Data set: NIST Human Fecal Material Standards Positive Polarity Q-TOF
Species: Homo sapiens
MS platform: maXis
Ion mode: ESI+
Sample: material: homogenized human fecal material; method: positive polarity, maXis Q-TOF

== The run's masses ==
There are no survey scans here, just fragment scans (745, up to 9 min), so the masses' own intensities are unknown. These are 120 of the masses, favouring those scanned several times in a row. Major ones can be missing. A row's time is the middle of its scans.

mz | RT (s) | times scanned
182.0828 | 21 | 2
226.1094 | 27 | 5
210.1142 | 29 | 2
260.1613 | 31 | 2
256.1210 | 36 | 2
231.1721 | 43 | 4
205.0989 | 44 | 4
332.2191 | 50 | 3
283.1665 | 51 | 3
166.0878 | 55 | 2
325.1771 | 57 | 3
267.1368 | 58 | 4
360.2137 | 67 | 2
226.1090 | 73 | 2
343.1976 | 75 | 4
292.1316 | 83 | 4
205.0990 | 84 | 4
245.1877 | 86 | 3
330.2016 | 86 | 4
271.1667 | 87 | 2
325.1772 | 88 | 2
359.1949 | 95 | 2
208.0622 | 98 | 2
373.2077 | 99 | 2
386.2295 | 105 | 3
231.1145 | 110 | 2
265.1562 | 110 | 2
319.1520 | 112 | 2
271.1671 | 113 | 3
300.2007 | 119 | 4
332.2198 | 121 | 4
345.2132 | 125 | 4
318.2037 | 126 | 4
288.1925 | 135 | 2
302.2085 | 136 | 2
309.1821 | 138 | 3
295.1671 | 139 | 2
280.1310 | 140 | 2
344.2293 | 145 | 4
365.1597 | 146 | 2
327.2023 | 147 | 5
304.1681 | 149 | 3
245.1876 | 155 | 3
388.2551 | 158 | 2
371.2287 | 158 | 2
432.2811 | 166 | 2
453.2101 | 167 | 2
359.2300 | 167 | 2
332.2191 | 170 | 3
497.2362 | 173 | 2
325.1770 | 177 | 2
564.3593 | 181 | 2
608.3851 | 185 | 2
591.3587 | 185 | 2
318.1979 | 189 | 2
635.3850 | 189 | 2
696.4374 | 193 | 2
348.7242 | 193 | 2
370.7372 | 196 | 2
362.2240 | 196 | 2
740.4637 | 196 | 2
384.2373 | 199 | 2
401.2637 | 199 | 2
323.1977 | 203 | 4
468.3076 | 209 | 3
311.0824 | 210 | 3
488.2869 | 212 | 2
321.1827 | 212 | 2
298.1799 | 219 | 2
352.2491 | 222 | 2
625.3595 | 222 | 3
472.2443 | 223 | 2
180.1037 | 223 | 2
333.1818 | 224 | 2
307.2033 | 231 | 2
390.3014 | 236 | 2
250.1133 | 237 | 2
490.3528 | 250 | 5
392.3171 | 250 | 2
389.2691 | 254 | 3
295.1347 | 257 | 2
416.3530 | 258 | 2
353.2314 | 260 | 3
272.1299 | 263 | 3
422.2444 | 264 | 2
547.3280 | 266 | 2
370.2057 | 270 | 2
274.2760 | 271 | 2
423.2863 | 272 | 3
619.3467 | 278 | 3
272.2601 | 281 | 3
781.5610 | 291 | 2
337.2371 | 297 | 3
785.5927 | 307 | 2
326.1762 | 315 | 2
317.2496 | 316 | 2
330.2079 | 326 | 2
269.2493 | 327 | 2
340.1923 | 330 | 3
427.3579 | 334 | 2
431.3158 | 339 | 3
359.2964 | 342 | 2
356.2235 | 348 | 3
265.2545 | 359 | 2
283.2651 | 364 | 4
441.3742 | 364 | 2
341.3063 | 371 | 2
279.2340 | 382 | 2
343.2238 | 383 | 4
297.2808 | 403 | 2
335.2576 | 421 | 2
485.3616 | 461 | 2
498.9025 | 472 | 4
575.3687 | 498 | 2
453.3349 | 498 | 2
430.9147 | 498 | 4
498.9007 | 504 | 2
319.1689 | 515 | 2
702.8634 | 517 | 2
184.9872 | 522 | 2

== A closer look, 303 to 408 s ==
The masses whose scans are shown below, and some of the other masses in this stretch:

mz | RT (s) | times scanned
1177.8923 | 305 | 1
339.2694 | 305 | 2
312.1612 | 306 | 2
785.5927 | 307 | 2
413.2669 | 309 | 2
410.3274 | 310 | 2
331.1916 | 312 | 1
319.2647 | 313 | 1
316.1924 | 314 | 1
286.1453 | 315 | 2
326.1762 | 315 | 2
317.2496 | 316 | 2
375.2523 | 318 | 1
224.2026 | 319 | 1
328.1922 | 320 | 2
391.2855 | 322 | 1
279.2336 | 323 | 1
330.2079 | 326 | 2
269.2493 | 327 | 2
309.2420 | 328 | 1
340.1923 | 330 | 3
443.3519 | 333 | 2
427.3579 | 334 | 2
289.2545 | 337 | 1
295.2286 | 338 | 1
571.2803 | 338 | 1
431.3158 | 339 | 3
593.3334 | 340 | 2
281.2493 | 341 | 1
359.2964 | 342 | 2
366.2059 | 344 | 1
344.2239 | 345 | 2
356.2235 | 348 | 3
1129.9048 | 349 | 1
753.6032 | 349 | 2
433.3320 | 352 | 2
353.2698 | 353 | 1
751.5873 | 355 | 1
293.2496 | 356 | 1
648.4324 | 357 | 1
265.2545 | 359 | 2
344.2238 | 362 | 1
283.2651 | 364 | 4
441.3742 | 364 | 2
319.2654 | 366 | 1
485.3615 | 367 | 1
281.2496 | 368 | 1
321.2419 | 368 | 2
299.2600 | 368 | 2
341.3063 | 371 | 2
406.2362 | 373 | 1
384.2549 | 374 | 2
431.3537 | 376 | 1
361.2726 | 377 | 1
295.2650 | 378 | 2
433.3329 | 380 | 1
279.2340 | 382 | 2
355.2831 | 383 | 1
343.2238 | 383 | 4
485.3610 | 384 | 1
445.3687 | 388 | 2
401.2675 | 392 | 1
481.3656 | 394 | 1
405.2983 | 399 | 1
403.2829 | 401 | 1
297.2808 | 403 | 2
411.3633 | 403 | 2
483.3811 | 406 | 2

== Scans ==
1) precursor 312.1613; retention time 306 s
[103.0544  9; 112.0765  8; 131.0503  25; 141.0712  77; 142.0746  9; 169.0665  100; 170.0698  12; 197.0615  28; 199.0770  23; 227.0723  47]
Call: Composition C19H22NO3+; not identified further. Likely class: Benzodioxoles.
Fragment ions:
  227.0723: C14H11O3+
  199.0770: C13H11O2+
  197.0615: C13H9O2+
  169.0665: C12H9O+
  141.0712: C11H9+
  131.0503: C9H7O+
  112.0765: C6H10NO+
  103.0544: C8H7+

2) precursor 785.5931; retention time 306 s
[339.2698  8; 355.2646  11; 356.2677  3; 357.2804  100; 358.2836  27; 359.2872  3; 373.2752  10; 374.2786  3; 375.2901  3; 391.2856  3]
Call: Composition C48H81O8+; not identified further. Likely class: Steroids and steroid derivatives.
Fragment ions:
  373.2752: C24H37O3+
  357.2804: C24H37O2+
  355.2646: C24H35O2+
  339.2698: C24H35O+

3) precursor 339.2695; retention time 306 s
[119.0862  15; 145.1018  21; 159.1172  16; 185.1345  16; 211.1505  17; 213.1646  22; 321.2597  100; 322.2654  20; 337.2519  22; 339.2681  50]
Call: Best ion formula, uncertain: C24H35O+.
Fragment ions:
  339.2681: C24H35O+ precursor
  321.2597: C24H33+
  213.1646: C16H21+
  211.1505: C16H19+
  185.1345: C14H17+
  159.1172: C12H15+
  145.1018: C11H13+
  119.0862: C9H11+

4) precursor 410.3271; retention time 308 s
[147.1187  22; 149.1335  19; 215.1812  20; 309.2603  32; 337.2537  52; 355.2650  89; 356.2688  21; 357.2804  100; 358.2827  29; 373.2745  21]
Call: [M+NH4]+ of C24H40O4; probably Deoxycholic acid, CC(CCC(=O)O)C1CCC2C3CCC4CC(O)CCC4(C)C3CC(O)C12C or a near isomer. Likely class: Steroids and steroid derivatives.
Fragment ions:
  357.2804: C24H37O2+
  309.2603: C23H33+
  215.1812: C16H23+
  149.1335: C11H17+
  147.1187: C11H15+
Ranked candidates for C24H40O4 [M+NH4]+:
  Deoxycholic acid, CC(CCC(=O)O)C1CCC2C3CCC4CC(O)CCC4(C)C3CC(O)C12C: 0.15
  Hyodeoxycholic acid, CC(CCC(=O)O)C1CCC2C3CC(O)C4CC(O)CCC4(C)C3CCC12C: 0.11
  ChenoDeoxyCholic acid, CC(CCC(=O)O)C1CCC2C3C(O)CC4CC(O)CCC4(C)C3CCC12C: 0.07
  CC1CCC2(C)C(C1)CC(O)C1C3CCC(C(C)CCC(=O)O)C3C(O)CC12: 0.06
  CC(CCC(=O)O)C1CCC2C3CCC4CC(O)CCC4(C)C3C(O)CC12C: 0.04
  something else: 0.57

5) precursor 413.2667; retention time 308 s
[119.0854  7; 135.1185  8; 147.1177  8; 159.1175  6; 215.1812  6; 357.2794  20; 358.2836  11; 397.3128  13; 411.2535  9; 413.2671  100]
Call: Best ion formula, uncertain: C24H38NaO4+.
Fragment ions:
  413.2671: C24H38NaO4+ precursor
  215.1812: C16H23+
  159.1175: C12H15+
  147.1177: C11H15+
  135.1185: C10H15+
Ranked candidates for C24H38O4 [M+Na]+:
  Apocholic acid, CC(CCC(=O)O)C1CCC2=C3CCC4CC(O)CCC4(C)C3CC(O)C21C: 0.36
  7alpha,12alpha-Dihydroxy-5beta-chol-2-en-24-oic Acid, CC(CCC(=O)O)C1CCC2C3C(O)CC4CC=CCC4(C)C3CC(O)C12C: 0.09
  something else: 0.55

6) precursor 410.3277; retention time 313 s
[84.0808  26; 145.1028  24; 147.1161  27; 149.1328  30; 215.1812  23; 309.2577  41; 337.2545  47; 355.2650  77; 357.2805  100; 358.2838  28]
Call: Composition C24H44NO4+; not identified further. Likely class: Steroids and steroid derivatives.
Fragment ions:
  357.2805: C24H37O2+
  309.2577: C23H33+
  215.1812: C16H23+
  149.1328: C11H17+
  147.1161: C11H15+
  145.1028: C11H13+

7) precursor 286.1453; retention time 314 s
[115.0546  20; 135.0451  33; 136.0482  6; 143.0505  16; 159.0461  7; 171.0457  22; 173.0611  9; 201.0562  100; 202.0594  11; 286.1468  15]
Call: Level 2: Piperine | C17H19NO3 | [M+H]+ | O=C(C=CC=Cc1ccc2c(c1)OCO2)N1CCCCC1. Class: Alkaloids and derivatives.
Fragment ions:
  286.1468: C17H20NO3+ precursor
  201.0562: C12H9O3+ (piece *C(=O)C=CC=Cc1ccc2c(c1)OCO2)
  173.0611: C11H9O2+ (piece *C=CC=Cc1ccc2c(c1)OCO2)
  171.0457: C11H7O2+
  159.0461: C10H7O2+
  143.0505: C10H7O+
  135.0451: C8H7O2+
  115.0546: C9H7+

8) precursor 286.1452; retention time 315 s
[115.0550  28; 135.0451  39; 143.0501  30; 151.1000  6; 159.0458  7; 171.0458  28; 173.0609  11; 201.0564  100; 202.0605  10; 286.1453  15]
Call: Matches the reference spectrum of Piperine. Formula C17H19NO3, ion [M+H]+, structure O=C(C=CC=Cc1ccc2c(c1)OCO2)N1CCCCC1. Compound class: Alkaloids and derivatives.
Fragment ions:
  286.1453: C17H20NO3+ precursor
  201.0564: C12H9O3+ (piece *C(=O)C=CC=Cc1ccc2c(c1)OCO2)
  173.0609: C11H9O2+ (piece *C=CC=Cc1ccc2c(c1)OCO2)
  171.0458: C11H7O2+
  159.0458: C10H7O2+
  143.0501: C10H7O+
  135.0451: C8H7O2+
  115.0550: C9H7+

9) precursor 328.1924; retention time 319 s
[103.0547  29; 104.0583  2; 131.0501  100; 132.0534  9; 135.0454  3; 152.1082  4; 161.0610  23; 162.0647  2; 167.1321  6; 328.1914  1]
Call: Composition C20H26NO3+; not identified further. Likely class: Benzodioxoles.
Fragment ions:
  328.1914: C20H26NO3+ precursor
  161.0610: C10H9O2+
  152.1082: C9H14NO+
  131.0501: C9H7O+
  103.0547: C8H7+

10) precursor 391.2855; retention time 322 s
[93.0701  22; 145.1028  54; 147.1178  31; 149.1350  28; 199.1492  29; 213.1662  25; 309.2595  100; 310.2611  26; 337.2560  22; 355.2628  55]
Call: [M+H]+ of C24H38O4. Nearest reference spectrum 12-Ketolithocholic acid, CC(CCC(=O)O)C1CCC2C3CCC4CC(O)CCC4(C)C3CC(=O)C12C; the fit is partial, so an isomer is as likely. Belongs to Lipids and lipid-like molecules / Steroids and steroid derivatives.
Fragment ions:
  355.2628: C24H35O2+
  337.2560: C24H33O+
  309.2595: C23H33+
  213.1662: C16H21+
  199.1492: C15H19+
  149.1350: C11H17+
  147.1178: C11H15+
  145.1028: C11H13+
  93.0701: C7H9+

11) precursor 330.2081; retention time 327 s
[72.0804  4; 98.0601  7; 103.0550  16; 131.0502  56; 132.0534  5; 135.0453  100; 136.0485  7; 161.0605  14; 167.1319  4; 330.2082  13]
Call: Composition C20H28NO3+; not identified further. Likely class: Benzodioxoles.
Fragment ions:
  330.2082: C20H28NO3+ precursor
  161.0605: C10H9O2+
  135.0453: C8H7O2+
  131.0502: C9H7O+
  103.0550: C8H7+
  98.0601: C5H8NO+

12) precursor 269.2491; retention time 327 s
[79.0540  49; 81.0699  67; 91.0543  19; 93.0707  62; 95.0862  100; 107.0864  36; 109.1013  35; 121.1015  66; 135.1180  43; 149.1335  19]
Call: Composition C17H33O2+; not identified further.
Fragment ions:
  135.1180: C10H15+
  121.1015: C9H13+
  109.1013: C8H13+
  107.0864: C8H11+
  95.0862: C7H11+
  93.0707: C7H9+
  91.0543: C7H7+
  81.0699: C6H9+
  79.0540: C6H7+

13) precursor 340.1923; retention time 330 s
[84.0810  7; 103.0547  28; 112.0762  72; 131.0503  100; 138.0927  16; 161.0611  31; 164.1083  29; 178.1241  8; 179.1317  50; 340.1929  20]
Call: Composition C21H26NO3+; not identified further. Likely class: Benzodioxoles.
Fragment ions:
  340.1929: C21H26NO3+ precursor
  178.1241: C11H16NO+
  164.1083: C10H14NO+
  161.0611: C10H9O2+
  138.0927: C8H12NO+
  131.0503: C9H7O+
  112.0762: C6H10NO+
  103.0547: C8H7+
  84.0810: C5H10N+

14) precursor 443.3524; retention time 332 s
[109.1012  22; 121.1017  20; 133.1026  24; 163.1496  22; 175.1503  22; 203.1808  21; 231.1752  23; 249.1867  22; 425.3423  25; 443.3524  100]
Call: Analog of Soyaspongenol C (CC1(C)C=CC2(C)CCC3(C)C(=CCC4C5(C)CCC(O)C(C)(CO)C5CCC43C)C2C1); mass difference +1.9793, +O -CH2. Ion C29H47O3+, neutral C29H46O3. The formula is firmer than the structure.
Fragment ions:
  443.3524: C29H47O3+ precursor
  425.3423: C29H45O2+
  249.1867: C16H25O2+
  231.1752: C16H23O+
  203.1808: C15H23+
  175.1503: C13H19+
  163.1496: C12H19+
  133.1026: C10H13+
  121.1017: C9H13+
  109.1012: C8H13+

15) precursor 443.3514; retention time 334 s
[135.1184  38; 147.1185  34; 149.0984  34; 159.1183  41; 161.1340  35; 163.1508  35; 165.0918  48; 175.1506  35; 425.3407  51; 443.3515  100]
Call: Composition C29H47O3+; not identified further. This scan alone may not settle the call.
Fragment ions:
  443.3515: C29H47O3+ precursor
  425.3407: C29H45O2+
  175.1506: C13H19+
  165.0918: C10H13O2+
  163.1508: C12H19+
  161.1340: C12H17+
  159.1183: C12H15+
  149.0984: C10H13O+
  147.1185: C11H15+
  135.1184: C10H15+

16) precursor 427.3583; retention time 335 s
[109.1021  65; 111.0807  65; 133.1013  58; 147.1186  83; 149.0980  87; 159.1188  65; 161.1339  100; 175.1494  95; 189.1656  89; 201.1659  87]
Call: Composition C29H47O2+; not identified further. Likely class: Prenol lipids.
Fragment ions:
  201.1659: C15H21+
  189.1656: C14H21+
  175.1494: C13H19+
  161.1339: C12H17+
  159.1188: C12H15+
  149.0980: C10H13O+
  147.1186: C11H15+
  133.1013: C10H13+
  111.0807: C7H11O+
  109.1021: C8H13+

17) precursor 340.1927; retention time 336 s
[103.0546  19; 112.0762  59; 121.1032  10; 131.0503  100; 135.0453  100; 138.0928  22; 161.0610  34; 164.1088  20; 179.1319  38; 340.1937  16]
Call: Composition C21H26NO3+; not identified further. Likely class: Benzodioxoles.
Fragment ions:
  340.1937: C21H26NO3+ precursor
  164.1088: C10H14NO+
  161.0610: C10H9O2+
  138.0928: C8H12NO+
  135.0453: C8H7O2+
  131.0503: C9H7O+
  121.1032: C9H13+
  112.0762: C6H10NO+
  103.0546: C8H7+

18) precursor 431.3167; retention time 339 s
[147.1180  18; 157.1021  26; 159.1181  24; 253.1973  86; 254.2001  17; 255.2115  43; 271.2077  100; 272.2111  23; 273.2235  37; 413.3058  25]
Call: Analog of diosgenin (CC1CCC2(OC1)OC1CC3C4CC=C5CC(O)CCC5(C)C4CCC3(C)C1C2C); mass difference +15.9949, +O. So [M+H]+ of C27H42O4. The scaffold is a hypothesis.
Fragment ions:
  271.2077: C19H27O+
  253.1973: C19H25+
  159.1181: C12H15+
  157.1021: C12H13+
  147.1180: C11H15+

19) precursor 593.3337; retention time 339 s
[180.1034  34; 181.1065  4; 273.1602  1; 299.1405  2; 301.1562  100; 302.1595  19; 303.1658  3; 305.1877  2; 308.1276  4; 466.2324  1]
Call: Composition C33H45N4O6+; not identified further. Likely class: Tetrapyrroles and derivatives.
Fragment ions:
  180.1034: C10H14NO2+

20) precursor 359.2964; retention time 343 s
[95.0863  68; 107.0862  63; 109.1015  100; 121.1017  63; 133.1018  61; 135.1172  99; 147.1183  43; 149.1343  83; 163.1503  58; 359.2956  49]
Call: [M+H-H2O]+, C24H40O3, CC(CCC(=O)O)C1CCC2C3CCC4CC(O)CCC4(C)C3CCC12C, Lithocholic acid [level 2]. Belongs to Lipids and lipid-like molecules > Steroids and steroid derivatives.
Fragment ions:
  359.2956: C24H39O2+ precursor
  163.1503: C12H19+
  149.1343: C11H17+
  147.1183: C11H15+
  135.1172: C10H15+
  133.1018: C10H13+
  121.1017: C9H13+
  109.1015: C8H13+
  107.0862: C8H11+
  95.0863: C7H11+

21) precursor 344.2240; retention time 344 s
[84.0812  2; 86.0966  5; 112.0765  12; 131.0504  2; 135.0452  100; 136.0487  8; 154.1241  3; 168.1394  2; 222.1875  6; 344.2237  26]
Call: C21H29NO3, seen as [M+H]+. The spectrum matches Piperolein B, O=C(CCCCCCC=Cc1ccc2c(c1)OCO2)N1CCCCC1 (MSI level 2). Compound class: Organoheterocyclic compounds / Benzodioxoles.
Fragment ions:
  344.2237: C21H30NO3+ precursor
  222.1875: C14H24NO+ (piece *C=CCCCCCCC(=O)N1CCCCC1)
  154.1241: C9H16NO+ (piece *CCCC(=O)N1CCCCC1)
  135.0452: C8H7O2+
  131.0504: C9H7O+
  112.0765: C6H10NO+ (piece *C(=O)N1CCCCC1)
  86.0966: C5H12N+ (piece *N1CCCCC1)
  84.0812: C5H10N+ tetrahydropyridinium (piperidine type)

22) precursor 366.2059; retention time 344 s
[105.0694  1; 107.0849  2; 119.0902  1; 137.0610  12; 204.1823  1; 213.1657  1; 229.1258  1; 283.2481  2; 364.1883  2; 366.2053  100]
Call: Appears at about the same time as scan 21, and together they fit one molecule, C21H29NO3, as [M+H]+ there and [M+Na]+ here. Likely Piperolein B, O=C(CCCCCCC=Cc1ccc2c(c1)OCO2)N1CCCCC1 (C21H29NO3, [M+Na]+). Likely class: Benzodioxoles. Another ion of the same compound would help confirm this.
Fragment ions:
  366.2053: C21H29NNaO3+ precursor
  229.1258: C15H17O2+
  213.1657: C16H21+
  137.0610: C8H9O2+

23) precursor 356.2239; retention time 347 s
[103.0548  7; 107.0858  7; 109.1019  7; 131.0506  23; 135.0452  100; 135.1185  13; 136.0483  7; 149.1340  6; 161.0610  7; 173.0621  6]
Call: Composition C22H30NO3+; not identified further. Likely class: Benzodioxoles.
Fragment ions:
  173.0621: C11H9O2+
  161.0610: C10H9O2+
  149.1340: C11H17+
  135.1185: C10H15+
  135.0452: C8H7O2+
  131.0506: C9H7O+
  109.1019: C8H13+
  107.0858: C8H11+
  103.0548: C8H7+

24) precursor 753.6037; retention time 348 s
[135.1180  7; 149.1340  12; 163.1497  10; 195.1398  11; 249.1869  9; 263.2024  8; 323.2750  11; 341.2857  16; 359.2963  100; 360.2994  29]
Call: Composition C48H81O6+; not identified further. Likely class: Steroids and steroid derivatives.
Fragment ions:
  359.2963: C24H39O2+
  341.2857: C24H37O+
  323.2750: C24H35+
  263.2024: C17H27O2+
  249.1869: C16H25O2+
  195.1398: C12H19O2+
  163.1497: C12H19+
  149.1340: C11H17+
  135.1180: C10H15+

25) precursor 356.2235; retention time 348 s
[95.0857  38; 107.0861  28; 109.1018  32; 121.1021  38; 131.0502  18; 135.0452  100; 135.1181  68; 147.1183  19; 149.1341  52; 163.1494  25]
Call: Composition C22H30NO3+; not identified further. Likely class: Benzodioxoles.
Fragment ions:
  163.1494: C12H19+
  149.1341: C11H17+
  147.1183: C11H15+
  135.1181: C10H15+
  135.0452: C8H7O2+
  131.0502: C9H7O+
  121.1021: C9H13+
  109.1018: C8H13+
  107.0861: C8H11+
  95.0857: C7H11+

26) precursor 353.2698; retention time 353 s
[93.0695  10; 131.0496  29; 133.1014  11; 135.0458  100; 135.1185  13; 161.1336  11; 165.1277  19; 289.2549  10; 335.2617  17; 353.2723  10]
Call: Best ion formula, uncertain: C21H37O4+.
Fragment ions:
  353.2723: C21H37O4+ precursor
  335.2617: C21H35O3+
  289.2549: C20H33O+
  165.1277: C11H17O+
  161.1336: C12H17+
  135.1185: C10H15+
  135.0458: C8H7O2+
  133.1014: C10H13+
  131.0496: C9H7O+
  93.0695: C7H9+

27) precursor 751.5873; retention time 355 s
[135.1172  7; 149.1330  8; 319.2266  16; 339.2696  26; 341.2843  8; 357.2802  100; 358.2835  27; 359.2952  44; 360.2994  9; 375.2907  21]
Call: Ion C48H79O6+, likely [M+H]+ of C48H78O6; structure open. Likely class: Steroids and steroid derivatives.
Fragment ions:
  375.2907: C24H39O3+
  359.2952: C24H39O2+
  357.2802: C24H37O2+
  341.2843: C24H37O+
  339.2696: C24H35O+
  319.2266: C20H31O3+
  149.1330: C11H17+
  135.1172: C10H15+
Ranked candidates for C48H78O6 [M+H]+:
  CC(CCC(=O)O)C1CCC2C3CCC4CC(OC(=O)CCC(C)C5CCC6C7CC(O)C8CC(O)CCC8(C)C7CCC56C)CCC4(C)C3CCC12C: 0.12
  CC(CCC(=O)OC1CCC2(C)C(CCC3C2CC(O)C2(C)C(C(C)CCC(=O)O)CCC32)C1)C1CCC2C3CCC4CC(O)CCC4(C)C3CCC12C: 0.09
  CC(CCC(=O)O)C1CCC2C3CCC4CC(OC(=O)CCC(C)C5CCC6C7CCC8CC(O)CCC8(C)C7CC(O)C56C)CCC4(C)C3CCC12C: 0.08
  CC(CCC(=O)OC1CCC2(C)C(C1)CC(O)C1C2CCC2(C)C(C(C)CCC(=O)O)CCC12)C1CCC2C3CCC4CC(O)CCC4(C)C3CCC12C (in silico): 0.06
  CC(CCC(=O)O)C1CCC2C3CCC4CC(OC(=O)CCC(C)C5CCC6C7C(O)CC8CC(O)CCC8(C)C7CCC56C)CCC4(C)C3CCC12C: 0.05
  something else: 0.60

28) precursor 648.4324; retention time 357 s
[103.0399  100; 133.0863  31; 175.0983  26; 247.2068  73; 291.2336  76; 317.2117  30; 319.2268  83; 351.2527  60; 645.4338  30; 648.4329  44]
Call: Best ion formula, uncertain: C33H62NO11+. The call may need more than this one scan.
Fragment ions:
  648.4329: C33H62NO11+ precursor
  351.2527: C21H35O4+
  319.2268: C20H31O3+
  317.2117: C20H29O3+
  291.2336: C19H31O2+
  247.2068: C17H27O+
  175.0983: C8H15O4+
  133.0863: C6H13O3+
  103.0399: C4H7O3+

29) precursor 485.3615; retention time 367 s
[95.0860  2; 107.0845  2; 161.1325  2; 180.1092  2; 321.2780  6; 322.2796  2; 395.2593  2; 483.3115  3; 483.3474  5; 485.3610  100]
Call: Best ion formula, uncertain: C31H49O4+. The call may need more than this one scan.

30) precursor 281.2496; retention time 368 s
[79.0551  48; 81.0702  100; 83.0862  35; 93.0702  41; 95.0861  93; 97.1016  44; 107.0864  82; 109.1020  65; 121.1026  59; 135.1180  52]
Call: Tentatively the lipid FA 18:1;O (C18H34O3, [M+H-H2O]+).
Fragment ions:
  135.1180: C10H15+
  121.1026: C9H13+
  109.1020: C8H13+
  107.0864: C8H11+
  97.1016: C7H13+
  95.0861: C7H11+
  93.0702: C7H9+
  83.0862: C6H11+
  81.0702: C6H9+
  79.0551: C6H7+

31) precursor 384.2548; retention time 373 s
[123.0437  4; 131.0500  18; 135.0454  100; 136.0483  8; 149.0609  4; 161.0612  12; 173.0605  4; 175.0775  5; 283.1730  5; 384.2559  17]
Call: [M+H]+, C24H33NO3, CC(C)CNC(=O)C=CC=CCCCCCCC=Cc1ccc2c(c1)OCO2, guineensine [level 2] Chain, branch and double-bond positions are not determined. Class: Organoheterocyclic compounds > Benzodioxoles.
Fragment ions:
  384.2559: C24H34NO3+ precursor
  283.1730: C19H23O2+
  175.0775: C11H11O2+
  173.0605: C11H9O2+
  161.0612: C10H9O2+
  149.0609: C9H9O2+
  135.0454: C8H7O2+
  131.0500: C9H7O+
  123.0437: C7H7O2+

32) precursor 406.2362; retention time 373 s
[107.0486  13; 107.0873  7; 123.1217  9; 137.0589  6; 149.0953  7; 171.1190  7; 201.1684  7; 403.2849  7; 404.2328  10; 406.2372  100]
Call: Appears at about the same time as scan 31, and together they fit one molecule, C24H33NO3, as [M+H]+ there and [M+Na]+ here. [M+Na]+ of C24H33NO3; probably guineensine, CC(C)CNC(=O)C=CC=CCCCCCCC=Cc1ccc2c(c1)OCO2 or a near isomer. Likely class: Benzodioxoles. Another ion of the same compound would help confirm this.
Fragment ions:
  406.2372: C24H33NNaO3+ precursor
  171.1190: C13H15+
  107.0873: C8H11+

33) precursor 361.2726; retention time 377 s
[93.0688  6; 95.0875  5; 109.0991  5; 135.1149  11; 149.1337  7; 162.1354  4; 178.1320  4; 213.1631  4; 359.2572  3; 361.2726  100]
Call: Best ion formula, uncertain: C21H38NaO3+. Another ion of the same compound would help confirm this.
Fragment ions:
  361.2726: C21H38NaO3+ precursor
  149.1337: C11H17+
  95.0875: C7H11+

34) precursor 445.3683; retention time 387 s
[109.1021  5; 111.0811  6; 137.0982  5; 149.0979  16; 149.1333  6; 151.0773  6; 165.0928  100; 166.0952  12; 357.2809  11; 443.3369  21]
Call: Ion C29H49O3+, likely [M+H]+ of C29H48O3; structure open. Likely class: Prenol lipids.
Fragment ions:
  357.2809: C24H37O2+
  165.0928: C10H13O2+
  151.0773: C9H11O2+
  149.1333: C11H17+
  149.0979: C10H13O+
  137.0982: C9H13O+
  111.0811: C7H11O+
  109.1021: C8H13+
Ranked candidates for C29H48O3 [M+H]+:
  Cc1c(C)c2c(c(C)c1O)CC(=O)C(C)(CCCC(C)CCCC(C)CCCC(C)C)O2: 0.06
  Cc1c(C)c2c(c(C)c1O)CCC(C)(CCCC(C)CCCC(C)CCCC(C)C=O)O2 (in silico): 0.03
  Cc1c(C)c2c(c(C)c1O)CCC(C)(C(=O)CCC(C)CCCC(C)CCCC(C)C)O2 (in silico): 0.03
  something else: 0.88

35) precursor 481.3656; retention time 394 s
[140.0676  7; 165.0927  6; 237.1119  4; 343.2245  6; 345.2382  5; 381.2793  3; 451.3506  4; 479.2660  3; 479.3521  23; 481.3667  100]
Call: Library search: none. Formula: undetermined.

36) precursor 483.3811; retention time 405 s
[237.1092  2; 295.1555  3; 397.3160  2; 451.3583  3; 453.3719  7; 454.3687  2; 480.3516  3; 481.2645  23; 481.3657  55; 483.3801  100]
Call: Best ion formula, uncertain: C30H52NaO3+. This scan alone may not settle the call.

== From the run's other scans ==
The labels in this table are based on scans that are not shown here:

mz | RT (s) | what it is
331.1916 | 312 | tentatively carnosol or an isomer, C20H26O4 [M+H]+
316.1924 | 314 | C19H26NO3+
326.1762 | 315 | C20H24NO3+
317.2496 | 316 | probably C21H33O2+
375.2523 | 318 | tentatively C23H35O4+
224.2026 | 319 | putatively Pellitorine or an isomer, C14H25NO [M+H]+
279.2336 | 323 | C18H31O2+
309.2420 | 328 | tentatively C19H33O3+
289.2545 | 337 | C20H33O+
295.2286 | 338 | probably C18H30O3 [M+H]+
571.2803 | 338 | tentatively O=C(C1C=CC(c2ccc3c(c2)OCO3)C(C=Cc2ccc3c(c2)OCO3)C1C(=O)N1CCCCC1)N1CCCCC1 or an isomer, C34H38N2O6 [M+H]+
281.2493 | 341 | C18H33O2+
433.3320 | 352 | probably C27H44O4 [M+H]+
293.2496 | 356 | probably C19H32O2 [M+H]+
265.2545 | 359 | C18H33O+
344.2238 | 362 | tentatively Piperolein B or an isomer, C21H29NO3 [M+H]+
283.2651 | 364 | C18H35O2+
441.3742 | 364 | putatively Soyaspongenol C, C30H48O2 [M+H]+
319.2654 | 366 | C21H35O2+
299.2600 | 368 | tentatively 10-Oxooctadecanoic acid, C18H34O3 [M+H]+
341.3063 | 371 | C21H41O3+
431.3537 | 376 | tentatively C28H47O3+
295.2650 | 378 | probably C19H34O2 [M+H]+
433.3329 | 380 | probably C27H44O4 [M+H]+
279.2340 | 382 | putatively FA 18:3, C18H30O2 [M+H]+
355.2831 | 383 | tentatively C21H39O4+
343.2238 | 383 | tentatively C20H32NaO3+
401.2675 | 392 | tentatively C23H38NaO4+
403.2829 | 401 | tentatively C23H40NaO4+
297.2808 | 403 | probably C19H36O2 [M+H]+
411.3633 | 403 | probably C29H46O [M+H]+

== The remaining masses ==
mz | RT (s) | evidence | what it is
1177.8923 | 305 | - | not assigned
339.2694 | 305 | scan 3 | tentatively C24H35O+
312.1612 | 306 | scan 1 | C19H22NO3+
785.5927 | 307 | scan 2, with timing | probably [2M+H]+ of the molecule that gives 410.3274 (likely Deoxycholic acid or an isomer)
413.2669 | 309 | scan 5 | tentatively C24H38NaO4+
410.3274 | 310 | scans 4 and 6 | likely Deoxycholic acid or an isomer, C24H40O4 [M+NH4]+
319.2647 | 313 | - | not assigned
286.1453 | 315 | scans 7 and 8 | putatively Piperine, C17H19NO3 [M+H]+
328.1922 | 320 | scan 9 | C20H26NO3+
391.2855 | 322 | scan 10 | tentatively 12-Ketolithocholic acid or an isomer, C24H38O4 [M+H]+
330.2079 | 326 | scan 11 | C20H28NO3+
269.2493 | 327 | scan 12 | C17H33O2+
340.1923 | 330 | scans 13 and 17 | C21H26NO3+
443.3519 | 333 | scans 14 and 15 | C29H47O3+
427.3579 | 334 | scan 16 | C29H47O2+
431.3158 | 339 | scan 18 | probably C27H42O4 [M+H]+
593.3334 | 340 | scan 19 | C33H45N4O6+
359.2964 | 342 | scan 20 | putatively Lithocholic acid, C24H40O3 [M+H-H2O]+
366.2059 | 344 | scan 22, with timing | probably [M+Na]+ of the molecule that gives 344.2239 (putatively Piperolein B)
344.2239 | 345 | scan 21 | putatively Piperolein B, C21H29NO3 [M+H]+
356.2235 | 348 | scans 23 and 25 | C22H30NO3+
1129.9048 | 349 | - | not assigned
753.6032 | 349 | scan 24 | C48H81O6+
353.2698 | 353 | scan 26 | tentatively C21H37O4+
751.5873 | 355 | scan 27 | probably C48H78O6 [M+H]+
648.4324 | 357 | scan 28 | tentatively C33H62NO11+
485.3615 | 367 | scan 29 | tentatively C31H49O4+
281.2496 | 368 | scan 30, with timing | probably [M+H-H2O]+ of the molecule that gives 299.2600 (tentatively 10-Oxooctadecanoic acid)
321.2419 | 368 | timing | probably [M+Na]+ of the molecule that gives 299.2600 (tentatively 10-Oxooctadecanoic acid)
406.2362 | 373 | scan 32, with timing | probably [M+Na]+ of the molecule that gives 384.2549 (putatively guineensine or an isomer)
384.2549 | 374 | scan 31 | putatively guineensine or an isomer, C24H33NO3 [M+H]+
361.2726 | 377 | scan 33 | tentatively C21H38NaO3+
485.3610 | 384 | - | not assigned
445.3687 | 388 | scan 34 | probably C29H48O3 [M+H]+
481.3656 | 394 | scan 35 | not assigned
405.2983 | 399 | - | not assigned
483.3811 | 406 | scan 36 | tentatively C30H52NaO3+

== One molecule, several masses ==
- At 310 s, 2 masses probably come from one molecule, likely Deoxycholic acid or an isomer (C24H40O4): 410.3274 [M+NH4]+ and 785.5927 [2M+H]+.
- At 345 s, 2 masses probably come from one molecule, putatively Piperolein B (C21H29NO3): 344.2239 [M+H]+ and 366.2059 [M+Na]+.
- At 368 s, 3 masses probably come from one molecule, tentatively 10-Oxooctadecanoic acid (C18H34O3): 299.2600 [M+H]+, 321.2419 [M+Na]+ and 281.2496 [M+H-H2O]+.
- At 374 s, 2 masses probably come from one molecule, putatively guineensine or an isomer (C24H33NO3): 384.2549 [M+H]+ and 406.2362 [M+Na]+.